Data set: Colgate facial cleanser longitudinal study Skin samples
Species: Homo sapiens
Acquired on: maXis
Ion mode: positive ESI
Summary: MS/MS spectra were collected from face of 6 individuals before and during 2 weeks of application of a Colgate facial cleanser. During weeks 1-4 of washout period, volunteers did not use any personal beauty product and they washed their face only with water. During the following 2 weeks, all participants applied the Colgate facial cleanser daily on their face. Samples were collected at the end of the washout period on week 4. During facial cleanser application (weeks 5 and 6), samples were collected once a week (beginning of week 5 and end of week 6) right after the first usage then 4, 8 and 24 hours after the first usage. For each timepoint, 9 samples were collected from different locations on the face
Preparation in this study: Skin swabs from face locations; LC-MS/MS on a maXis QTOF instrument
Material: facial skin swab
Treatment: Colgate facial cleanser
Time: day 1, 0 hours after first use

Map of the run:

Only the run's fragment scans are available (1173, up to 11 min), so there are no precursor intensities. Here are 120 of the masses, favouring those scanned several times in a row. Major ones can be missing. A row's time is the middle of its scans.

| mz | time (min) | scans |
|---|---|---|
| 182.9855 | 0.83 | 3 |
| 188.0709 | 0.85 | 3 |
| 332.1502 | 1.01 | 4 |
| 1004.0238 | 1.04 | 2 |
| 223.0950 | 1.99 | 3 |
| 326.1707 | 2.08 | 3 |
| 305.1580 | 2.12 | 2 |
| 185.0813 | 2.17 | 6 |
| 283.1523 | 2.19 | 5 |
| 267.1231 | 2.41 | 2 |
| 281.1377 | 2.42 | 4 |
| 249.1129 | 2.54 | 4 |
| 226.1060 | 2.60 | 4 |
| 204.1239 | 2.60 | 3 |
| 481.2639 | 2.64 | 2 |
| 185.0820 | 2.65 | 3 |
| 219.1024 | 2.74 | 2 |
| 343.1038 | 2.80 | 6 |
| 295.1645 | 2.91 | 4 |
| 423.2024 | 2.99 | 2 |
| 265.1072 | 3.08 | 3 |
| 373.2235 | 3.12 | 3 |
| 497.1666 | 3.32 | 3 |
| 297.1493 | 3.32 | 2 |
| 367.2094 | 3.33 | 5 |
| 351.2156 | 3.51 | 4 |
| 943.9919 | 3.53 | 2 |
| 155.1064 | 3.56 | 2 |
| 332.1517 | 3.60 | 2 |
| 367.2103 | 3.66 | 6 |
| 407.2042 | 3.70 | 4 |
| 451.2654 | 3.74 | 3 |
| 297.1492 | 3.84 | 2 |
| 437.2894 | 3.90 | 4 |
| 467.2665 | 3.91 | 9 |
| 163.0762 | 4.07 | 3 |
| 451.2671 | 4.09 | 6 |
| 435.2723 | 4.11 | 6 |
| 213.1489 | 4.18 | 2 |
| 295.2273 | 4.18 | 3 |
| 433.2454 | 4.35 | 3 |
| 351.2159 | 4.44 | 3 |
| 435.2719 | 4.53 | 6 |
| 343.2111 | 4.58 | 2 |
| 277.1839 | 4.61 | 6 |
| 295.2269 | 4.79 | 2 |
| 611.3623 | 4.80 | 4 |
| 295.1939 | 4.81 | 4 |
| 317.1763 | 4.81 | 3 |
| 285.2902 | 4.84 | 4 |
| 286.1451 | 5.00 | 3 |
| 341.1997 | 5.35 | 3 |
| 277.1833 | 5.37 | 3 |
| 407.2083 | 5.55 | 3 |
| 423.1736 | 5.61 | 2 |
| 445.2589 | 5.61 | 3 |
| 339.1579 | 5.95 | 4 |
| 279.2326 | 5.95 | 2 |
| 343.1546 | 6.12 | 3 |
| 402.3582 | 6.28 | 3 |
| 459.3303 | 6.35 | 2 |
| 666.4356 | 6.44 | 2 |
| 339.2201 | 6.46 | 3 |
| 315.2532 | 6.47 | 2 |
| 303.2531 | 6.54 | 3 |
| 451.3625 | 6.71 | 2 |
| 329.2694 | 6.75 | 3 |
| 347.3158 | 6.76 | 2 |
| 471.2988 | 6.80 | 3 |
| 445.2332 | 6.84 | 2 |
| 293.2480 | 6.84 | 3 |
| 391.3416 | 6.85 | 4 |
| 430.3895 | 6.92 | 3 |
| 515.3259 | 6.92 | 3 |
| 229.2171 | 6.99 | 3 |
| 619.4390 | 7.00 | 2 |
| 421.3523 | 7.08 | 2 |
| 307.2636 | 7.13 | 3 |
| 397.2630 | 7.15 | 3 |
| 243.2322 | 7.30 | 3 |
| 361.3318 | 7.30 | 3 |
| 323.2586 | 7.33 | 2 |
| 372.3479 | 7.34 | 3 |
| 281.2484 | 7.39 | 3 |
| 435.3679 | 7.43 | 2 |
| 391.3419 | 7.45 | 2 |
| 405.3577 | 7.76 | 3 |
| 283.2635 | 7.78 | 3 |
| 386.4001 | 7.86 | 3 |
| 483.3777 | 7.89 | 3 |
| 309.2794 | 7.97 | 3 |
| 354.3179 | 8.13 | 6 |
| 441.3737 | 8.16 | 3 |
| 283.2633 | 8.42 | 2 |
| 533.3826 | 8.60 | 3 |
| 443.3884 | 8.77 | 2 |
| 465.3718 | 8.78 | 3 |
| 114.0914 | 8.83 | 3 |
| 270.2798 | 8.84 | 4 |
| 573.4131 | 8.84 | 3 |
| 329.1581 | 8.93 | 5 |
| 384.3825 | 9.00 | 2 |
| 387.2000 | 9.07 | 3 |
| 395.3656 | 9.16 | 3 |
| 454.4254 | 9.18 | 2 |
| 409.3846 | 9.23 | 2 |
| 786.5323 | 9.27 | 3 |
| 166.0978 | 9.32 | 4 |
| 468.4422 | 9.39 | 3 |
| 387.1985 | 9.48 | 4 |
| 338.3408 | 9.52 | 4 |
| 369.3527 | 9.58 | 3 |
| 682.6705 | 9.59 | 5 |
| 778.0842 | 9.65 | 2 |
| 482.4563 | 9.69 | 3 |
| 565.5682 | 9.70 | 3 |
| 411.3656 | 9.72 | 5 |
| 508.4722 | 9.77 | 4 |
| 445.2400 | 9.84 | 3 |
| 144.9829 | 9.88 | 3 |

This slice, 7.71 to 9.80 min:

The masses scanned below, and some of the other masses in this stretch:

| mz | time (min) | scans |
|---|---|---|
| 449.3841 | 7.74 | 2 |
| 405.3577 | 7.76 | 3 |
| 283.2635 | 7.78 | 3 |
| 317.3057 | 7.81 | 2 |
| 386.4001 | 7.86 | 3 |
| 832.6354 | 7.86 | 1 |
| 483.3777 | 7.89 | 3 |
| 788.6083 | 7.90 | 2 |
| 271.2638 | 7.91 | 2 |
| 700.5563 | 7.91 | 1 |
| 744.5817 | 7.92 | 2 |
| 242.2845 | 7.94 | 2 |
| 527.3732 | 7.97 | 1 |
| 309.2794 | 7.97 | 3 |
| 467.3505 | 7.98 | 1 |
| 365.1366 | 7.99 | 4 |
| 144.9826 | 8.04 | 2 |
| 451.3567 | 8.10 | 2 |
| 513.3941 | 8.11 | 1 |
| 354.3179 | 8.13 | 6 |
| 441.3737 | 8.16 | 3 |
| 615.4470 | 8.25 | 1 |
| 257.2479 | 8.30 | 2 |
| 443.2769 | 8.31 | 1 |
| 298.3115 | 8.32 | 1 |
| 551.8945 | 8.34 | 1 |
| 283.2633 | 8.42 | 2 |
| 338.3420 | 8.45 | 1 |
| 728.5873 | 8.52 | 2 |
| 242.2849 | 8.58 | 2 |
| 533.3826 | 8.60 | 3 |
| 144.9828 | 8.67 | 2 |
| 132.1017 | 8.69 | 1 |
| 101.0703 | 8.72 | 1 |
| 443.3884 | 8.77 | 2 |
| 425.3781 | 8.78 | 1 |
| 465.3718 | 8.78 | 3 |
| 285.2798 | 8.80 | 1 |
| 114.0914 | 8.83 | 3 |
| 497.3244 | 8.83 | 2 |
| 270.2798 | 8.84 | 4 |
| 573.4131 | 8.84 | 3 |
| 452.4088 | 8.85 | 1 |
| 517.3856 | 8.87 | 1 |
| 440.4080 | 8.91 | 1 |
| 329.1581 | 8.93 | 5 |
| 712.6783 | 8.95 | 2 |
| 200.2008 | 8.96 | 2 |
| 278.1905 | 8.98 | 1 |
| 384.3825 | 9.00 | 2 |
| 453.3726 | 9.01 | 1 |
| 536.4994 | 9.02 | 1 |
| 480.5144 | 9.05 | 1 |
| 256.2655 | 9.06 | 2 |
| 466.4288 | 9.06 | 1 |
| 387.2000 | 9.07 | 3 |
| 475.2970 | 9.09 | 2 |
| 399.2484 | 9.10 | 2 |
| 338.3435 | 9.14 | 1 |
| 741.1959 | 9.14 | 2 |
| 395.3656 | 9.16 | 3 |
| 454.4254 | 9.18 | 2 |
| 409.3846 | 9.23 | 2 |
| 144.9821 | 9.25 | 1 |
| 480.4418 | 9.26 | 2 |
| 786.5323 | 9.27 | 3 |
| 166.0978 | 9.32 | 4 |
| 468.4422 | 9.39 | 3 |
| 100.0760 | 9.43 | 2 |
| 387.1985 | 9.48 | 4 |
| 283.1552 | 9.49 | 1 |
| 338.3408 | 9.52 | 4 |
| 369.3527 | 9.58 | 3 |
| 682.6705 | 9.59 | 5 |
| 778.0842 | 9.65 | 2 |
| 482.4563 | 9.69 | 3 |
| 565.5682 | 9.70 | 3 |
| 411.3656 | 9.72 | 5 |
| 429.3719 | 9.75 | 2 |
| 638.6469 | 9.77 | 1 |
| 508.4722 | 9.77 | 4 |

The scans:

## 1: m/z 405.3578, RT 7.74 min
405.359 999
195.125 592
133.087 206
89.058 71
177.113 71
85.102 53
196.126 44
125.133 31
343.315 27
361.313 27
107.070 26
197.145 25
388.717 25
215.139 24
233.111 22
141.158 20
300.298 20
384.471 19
Tentative composition C23H49O5+. A better scan would help confirm this.

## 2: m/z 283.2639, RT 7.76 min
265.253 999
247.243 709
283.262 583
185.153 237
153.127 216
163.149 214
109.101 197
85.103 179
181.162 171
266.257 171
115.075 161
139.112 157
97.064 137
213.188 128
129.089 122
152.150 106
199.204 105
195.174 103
Neutral losses: H2O to 265.253, 2 H2O to 247.243. Assigned product ions: 265.253 C18H33O+, 247.243 C18H31+. Tentatively the lipid FA 18:1 (C18H34O2, [M+H]+). Estimated probability 0.58.

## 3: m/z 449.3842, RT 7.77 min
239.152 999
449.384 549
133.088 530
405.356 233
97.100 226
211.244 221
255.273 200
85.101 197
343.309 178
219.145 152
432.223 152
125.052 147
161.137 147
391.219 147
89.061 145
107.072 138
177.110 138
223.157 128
Likely formula C25H52O6 ([M+H]+, ion C25H53O6+). Much of the strong signal is not assigned to this ion.

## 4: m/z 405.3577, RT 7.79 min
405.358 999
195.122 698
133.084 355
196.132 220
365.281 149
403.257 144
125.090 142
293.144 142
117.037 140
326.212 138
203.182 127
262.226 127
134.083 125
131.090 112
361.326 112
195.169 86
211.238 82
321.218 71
Tentative composition C23H49O5+. A better scan would help confirm this.

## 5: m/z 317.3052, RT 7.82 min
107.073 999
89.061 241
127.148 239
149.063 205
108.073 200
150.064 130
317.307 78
Likely formula C19H40O3 ([M+H]+, ion C19H41O3+). Much of the strong signal is not assigned to this ion.

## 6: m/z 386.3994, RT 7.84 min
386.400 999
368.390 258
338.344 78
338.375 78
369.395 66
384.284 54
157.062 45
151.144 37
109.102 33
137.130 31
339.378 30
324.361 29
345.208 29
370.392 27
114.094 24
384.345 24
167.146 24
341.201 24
Neutral losses: H2O to 368.390. Peaks explained: 368.390 C24H50NO+, 338.375 C23H48N+, 338.344 C22H44NO+. Tentative composition C24H52NO2+. Estimated probability 0.84.

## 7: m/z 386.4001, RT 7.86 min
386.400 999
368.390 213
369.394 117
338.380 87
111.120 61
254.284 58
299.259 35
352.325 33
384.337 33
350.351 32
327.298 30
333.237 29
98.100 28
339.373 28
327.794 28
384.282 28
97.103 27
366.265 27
Neutral losses: H2O to 368.390. Likely formula C24H51NO2 ([M+H]+, ion C24H52NO2+). Estimated probability 0.75.

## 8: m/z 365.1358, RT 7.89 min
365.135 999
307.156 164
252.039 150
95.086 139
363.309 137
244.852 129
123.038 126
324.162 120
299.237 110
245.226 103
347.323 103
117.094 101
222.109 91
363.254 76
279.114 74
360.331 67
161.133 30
Tentative composition C20H22NaO5+. A better scan would help confirm this.

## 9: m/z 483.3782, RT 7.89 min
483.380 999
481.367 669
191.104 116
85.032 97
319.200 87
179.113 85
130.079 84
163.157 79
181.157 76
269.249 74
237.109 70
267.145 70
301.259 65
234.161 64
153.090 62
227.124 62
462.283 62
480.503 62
Tentative composition C30H52NaO3+. A better scan would help confirm this.

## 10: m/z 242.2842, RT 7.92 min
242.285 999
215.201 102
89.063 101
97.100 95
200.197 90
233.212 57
Ion formula C16H36N+; adduct and structure open.

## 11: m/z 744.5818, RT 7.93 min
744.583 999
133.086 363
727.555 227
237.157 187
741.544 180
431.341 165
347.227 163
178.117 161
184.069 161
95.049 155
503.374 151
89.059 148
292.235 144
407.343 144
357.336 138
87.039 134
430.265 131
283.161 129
Neutral losses: NH3 to 727.555. Ion formula C38H82NO12+; adduct and structure open. A better scan would help confirm this.

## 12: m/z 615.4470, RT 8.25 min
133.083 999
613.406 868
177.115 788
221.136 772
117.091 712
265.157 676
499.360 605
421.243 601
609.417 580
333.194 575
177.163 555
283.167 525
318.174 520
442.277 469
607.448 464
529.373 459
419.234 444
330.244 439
Tentative composition C34H63O9+. A better scan would help confirm this. Much of the strong signal is not assigned to this ion.

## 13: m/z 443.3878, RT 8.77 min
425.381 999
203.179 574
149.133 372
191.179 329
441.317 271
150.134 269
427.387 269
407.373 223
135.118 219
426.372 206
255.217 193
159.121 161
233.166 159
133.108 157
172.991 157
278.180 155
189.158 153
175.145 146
By mass alone: 149.133 C11H17+.

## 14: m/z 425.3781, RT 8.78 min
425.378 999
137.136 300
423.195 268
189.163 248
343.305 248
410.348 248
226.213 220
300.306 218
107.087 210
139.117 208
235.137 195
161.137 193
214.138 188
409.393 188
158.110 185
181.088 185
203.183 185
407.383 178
Tentative composition C30H49O+. Much of the strong signal is not assigned to this ion.

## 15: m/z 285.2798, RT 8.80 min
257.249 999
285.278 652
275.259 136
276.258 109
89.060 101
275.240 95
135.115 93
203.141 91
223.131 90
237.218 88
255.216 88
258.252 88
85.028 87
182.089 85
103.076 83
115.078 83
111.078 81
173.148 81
Neutral losses: C2H4 to 257.249. Assigned ions: 257.249 C16H33O2+, 103.076 C5H11O2+. Tentatively ethyl hexadecanoate, CCCCCCCCCCCCCCCC(=O)OCC or a related isomer (C18H36O2, [M+H]+). Estimated probability 0.57. Likely class: Fatty Acyls.

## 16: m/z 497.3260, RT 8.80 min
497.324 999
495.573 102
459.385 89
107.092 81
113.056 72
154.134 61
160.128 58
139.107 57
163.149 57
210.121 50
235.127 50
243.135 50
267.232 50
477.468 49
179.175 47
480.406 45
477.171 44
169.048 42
Tentative composition C31H45O5+. A better scan would help confirm this.

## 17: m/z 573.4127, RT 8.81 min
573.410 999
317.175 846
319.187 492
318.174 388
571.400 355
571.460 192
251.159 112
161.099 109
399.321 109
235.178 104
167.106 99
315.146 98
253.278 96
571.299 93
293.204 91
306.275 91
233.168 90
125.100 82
Tentative composition C33H58NaO6+. A better scan would help confirm this.

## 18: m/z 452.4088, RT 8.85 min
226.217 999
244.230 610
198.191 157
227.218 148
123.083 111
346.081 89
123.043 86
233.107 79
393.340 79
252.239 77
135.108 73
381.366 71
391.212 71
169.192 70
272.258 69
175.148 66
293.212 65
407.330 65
Tentatively the lipid Cer 28:1;O3 (C28H55NO4, [M+H-H2O]+).

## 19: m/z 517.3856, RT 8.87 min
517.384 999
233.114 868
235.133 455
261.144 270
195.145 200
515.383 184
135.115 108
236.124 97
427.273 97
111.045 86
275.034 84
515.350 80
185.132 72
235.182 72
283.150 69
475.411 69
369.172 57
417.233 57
Likely formula C30H54O5 ([M+Na]+, ion C30H54NaO5+). A better scan would help confirm this. Estimated probability 0.82.

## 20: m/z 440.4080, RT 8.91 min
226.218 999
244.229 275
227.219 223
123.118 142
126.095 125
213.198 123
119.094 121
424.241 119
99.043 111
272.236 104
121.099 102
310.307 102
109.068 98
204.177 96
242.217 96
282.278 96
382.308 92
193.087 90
Tentative composition C27H54NO3+.

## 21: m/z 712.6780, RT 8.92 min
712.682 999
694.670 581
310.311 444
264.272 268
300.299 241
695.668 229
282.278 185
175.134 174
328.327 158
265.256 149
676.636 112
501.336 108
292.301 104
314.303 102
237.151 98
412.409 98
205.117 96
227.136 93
Neutral losses: H2O to 694.670. Likely the lipid Cer 44:0;O4 (C44H89NO5, [M+H]+).

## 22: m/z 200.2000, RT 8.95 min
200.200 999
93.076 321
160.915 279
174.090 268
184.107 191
Tentative composition C12H26NO+.

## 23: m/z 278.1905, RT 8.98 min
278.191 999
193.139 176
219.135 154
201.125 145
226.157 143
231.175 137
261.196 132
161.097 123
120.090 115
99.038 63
Tentative composition C20H24N+. A better scan would help confirm this.

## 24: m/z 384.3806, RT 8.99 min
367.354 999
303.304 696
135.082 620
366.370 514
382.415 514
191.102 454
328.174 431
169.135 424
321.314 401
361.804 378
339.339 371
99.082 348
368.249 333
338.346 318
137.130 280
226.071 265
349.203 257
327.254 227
Neutral losses: NH3 to 367.354, H2O to 366.370.

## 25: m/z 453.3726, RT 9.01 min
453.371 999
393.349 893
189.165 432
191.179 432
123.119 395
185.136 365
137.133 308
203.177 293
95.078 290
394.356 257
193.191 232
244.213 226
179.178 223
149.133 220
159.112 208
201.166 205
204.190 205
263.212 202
Neutral losses: C2H4O2 to 393.349. Peaks explained: 393.349 C29H45+, 191.179 C14H23+, 189.165 C14H21+. Ion formula C31H49O2+; adduct and structure open. Much of the strong signal is not assigned to this ion.

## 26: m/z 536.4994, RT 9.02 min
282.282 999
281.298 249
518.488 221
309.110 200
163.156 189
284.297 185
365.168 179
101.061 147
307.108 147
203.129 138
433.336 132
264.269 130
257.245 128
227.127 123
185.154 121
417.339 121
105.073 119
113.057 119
Neutral losses: H2O to 518.488. Ion formula C34H66NO3+; adduct and structure open. A better scan would help confirm this. Much of the strong signal is not assigned to this ion.

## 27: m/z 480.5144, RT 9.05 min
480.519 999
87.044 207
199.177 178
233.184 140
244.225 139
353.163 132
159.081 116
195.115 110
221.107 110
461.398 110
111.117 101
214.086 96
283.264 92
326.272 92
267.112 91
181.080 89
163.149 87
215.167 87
By mass alone: 163.149 C12H19+, 111.117 C8H15+, 87.044 C4H7O2+.

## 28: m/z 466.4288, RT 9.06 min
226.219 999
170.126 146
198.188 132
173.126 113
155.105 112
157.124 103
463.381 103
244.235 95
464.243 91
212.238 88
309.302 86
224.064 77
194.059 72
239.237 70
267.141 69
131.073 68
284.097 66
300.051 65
Tentative composition C29H56NO3+. A better scan would help confirm this. Much of the strong signal is not assigned to this ion.

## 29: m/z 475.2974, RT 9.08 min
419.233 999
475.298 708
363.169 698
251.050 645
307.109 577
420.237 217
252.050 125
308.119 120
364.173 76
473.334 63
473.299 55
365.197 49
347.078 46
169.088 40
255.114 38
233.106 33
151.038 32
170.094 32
Neutral losses: C4H8 to 419.233. Assigned ions: 419.233 C24H36O4P+, 363.169 C20H28O4P+, 307.109 C16H20O4P+. [M+H]+ of C28H43O4P; best candidate, uncertain: bis(2,4-ditert-butylphenyl) hydrogen phosphate, CC(C)(C)c1ccc(OP(=O)(O)Oc2ccc(C(C)(C)C)cc2C(C)(C)C)c(C(C)(C)C)c1. Estimated probability 0.55. Likely class: Organic phosphoric acids and derivatives.
Ranked candidates for C28H43O4P [M+H]+:
0.55 bis(2,4-ditert-butylphenyl) hydrogen phosphate, CC(C)(C)c1ccc(OP(=O)(O)Oc2ccc(C(C)(C)C)cc2C(C)(C)C)c(C(C)(C)C)c1
0.45 something else

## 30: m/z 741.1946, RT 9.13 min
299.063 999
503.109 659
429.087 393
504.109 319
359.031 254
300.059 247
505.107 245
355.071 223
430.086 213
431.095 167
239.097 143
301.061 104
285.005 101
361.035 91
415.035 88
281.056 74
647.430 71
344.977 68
Reads as siloxane background ion. Estimated probability 0.95.

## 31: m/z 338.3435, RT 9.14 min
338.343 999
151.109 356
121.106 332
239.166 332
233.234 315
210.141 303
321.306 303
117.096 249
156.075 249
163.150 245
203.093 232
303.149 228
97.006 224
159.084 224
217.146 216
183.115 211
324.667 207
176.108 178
Tentative composition C22H44NO+. A better scan would help confirm this.

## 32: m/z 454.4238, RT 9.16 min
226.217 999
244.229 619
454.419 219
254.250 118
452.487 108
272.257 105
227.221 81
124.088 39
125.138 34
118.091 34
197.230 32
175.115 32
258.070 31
Tentative composition C28H56NO3+. A better scan would help confirm this. Estimated probability 0.81.

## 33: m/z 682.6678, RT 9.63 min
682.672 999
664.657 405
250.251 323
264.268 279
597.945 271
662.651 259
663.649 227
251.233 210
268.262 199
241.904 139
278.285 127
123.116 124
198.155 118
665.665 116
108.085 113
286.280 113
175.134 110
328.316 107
Neutral losses: H2O to 664.657. Tentatively the lipid Cer 43:0;O3 (C43H87NO4, [M+H]+).

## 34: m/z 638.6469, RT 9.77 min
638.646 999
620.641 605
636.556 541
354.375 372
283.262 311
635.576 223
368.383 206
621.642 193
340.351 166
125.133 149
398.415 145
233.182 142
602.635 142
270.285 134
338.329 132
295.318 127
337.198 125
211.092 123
Tentative composition C41H84NO3+. A better scan would help confirm this.

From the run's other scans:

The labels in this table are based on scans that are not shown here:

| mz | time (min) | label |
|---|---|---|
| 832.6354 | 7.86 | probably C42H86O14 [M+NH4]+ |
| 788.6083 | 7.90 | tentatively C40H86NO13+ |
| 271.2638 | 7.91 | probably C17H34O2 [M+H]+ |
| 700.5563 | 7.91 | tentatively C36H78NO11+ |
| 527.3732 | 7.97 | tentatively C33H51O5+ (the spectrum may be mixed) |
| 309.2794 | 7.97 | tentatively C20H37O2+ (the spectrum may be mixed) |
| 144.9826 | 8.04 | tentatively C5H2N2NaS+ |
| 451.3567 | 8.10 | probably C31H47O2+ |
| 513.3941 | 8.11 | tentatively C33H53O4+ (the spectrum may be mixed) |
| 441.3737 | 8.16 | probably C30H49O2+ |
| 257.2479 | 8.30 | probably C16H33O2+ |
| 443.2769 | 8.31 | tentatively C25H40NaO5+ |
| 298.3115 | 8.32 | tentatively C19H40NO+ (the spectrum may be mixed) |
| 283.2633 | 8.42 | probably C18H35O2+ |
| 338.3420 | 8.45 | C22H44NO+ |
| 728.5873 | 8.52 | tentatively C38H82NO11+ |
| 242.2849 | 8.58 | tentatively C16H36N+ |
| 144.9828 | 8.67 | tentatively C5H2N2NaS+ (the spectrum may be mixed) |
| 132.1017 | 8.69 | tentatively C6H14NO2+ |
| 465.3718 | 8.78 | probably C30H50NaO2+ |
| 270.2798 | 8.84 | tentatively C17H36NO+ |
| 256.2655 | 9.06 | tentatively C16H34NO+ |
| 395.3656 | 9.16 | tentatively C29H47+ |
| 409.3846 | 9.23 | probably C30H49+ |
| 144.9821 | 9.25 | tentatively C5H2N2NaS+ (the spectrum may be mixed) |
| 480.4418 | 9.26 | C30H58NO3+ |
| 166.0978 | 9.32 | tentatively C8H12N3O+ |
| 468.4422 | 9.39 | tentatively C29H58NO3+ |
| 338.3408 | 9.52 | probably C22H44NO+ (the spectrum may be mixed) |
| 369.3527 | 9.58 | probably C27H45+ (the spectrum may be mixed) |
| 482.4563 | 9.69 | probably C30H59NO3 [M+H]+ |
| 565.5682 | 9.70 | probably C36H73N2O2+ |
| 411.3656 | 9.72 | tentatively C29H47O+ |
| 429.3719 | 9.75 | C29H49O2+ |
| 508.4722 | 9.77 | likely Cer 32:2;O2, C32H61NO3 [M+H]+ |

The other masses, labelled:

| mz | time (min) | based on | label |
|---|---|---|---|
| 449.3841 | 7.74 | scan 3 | probably C25H52O6 [M+H]+ (the spectrum may be mixed) |
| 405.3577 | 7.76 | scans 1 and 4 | tentatively C23H49O5+ |
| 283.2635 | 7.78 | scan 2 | tentatively FA 18:1, C18H34O2 [M+H]+ |
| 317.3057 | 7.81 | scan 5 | probably C19H40O3 [M+H]+ (the spectrum may be mixed) |
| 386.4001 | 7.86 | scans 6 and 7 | probably C24H51NO2 [M+H]+ |
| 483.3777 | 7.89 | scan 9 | tentatively C30H52NaO3+ |
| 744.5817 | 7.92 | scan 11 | probably C38H82NO12+ |
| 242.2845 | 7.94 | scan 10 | probably C16H36N+ |
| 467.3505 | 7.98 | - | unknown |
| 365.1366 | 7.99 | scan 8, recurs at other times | tentatively C20H22NaO5+ (perhaps background, or a peak's tail) |
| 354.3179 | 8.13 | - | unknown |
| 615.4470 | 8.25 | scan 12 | tentatively C34H63O9+ (the spectrum may be mixed) |
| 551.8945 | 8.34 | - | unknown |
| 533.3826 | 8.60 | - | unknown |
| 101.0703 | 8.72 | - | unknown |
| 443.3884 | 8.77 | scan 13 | unknown |
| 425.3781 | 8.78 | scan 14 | tentatively C30H49O+ (the spectrum may be mixed) |
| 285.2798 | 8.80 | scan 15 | tentatively ethyl hexadecanoate or an isomer, C18H36O2 [M+H]+ |
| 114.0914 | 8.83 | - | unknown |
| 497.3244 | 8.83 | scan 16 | tentatively C31H45O5+ |
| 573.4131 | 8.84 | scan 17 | tentatively C33H58NaO6+ |
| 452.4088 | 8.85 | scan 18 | tentatively Cer 28:1;O3, C28H55NO4 [M+H-H2O]+ |
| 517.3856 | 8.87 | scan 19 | probably C30H54O5 [M+Na]+ |
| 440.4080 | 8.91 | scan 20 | tentatively C27H54NO3+ |
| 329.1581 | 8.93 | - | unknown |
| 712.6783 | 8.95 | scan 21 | likely Cer 44:0;O4, C44H89NO5 [M+H]+ |
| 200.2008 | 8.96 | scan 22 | tentatively C12H26NO+ |
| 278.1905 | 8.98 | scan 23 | tentatively C20H24N+ |
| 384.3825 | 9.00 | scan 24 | unknown |
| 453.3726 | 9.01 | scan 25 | probably C31H49O2+ (the spectrum may be mixed) |
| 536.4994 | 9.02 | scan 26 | probably C34H66NO3+ (the spectrum may be mixed) |
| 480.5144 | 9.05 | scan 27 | unknown |
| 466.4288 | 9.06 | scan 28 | tentatively C29H56NO3+ (the spectrum may be mixed) |
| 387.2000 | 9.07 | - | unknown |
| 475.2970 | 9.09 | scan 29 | tentatively bis(2,4-ditert-butylphenyl) hydrogen phosphate, C28H43O4P [M+H]+, usually a lab contaminant |
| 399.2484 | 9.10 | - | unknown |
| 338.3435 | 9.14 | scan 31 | tentatively C22H44NO+ |
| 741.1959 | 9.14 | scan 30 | probably a siloxane background ion |
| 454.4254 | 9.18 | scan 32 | tentatively C28H56NO3+ |
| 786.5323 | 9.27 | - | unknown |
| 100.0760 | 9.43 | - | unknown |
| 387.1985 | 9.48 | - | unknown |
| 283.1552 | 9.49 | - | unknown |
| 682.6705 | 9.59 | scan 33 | tentatively Cer 43:0;O3, C43H87NO4 [M+H]+ |
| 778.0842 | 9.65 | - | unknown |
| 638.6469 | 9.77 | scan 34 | tentatively C41H84NO3+ |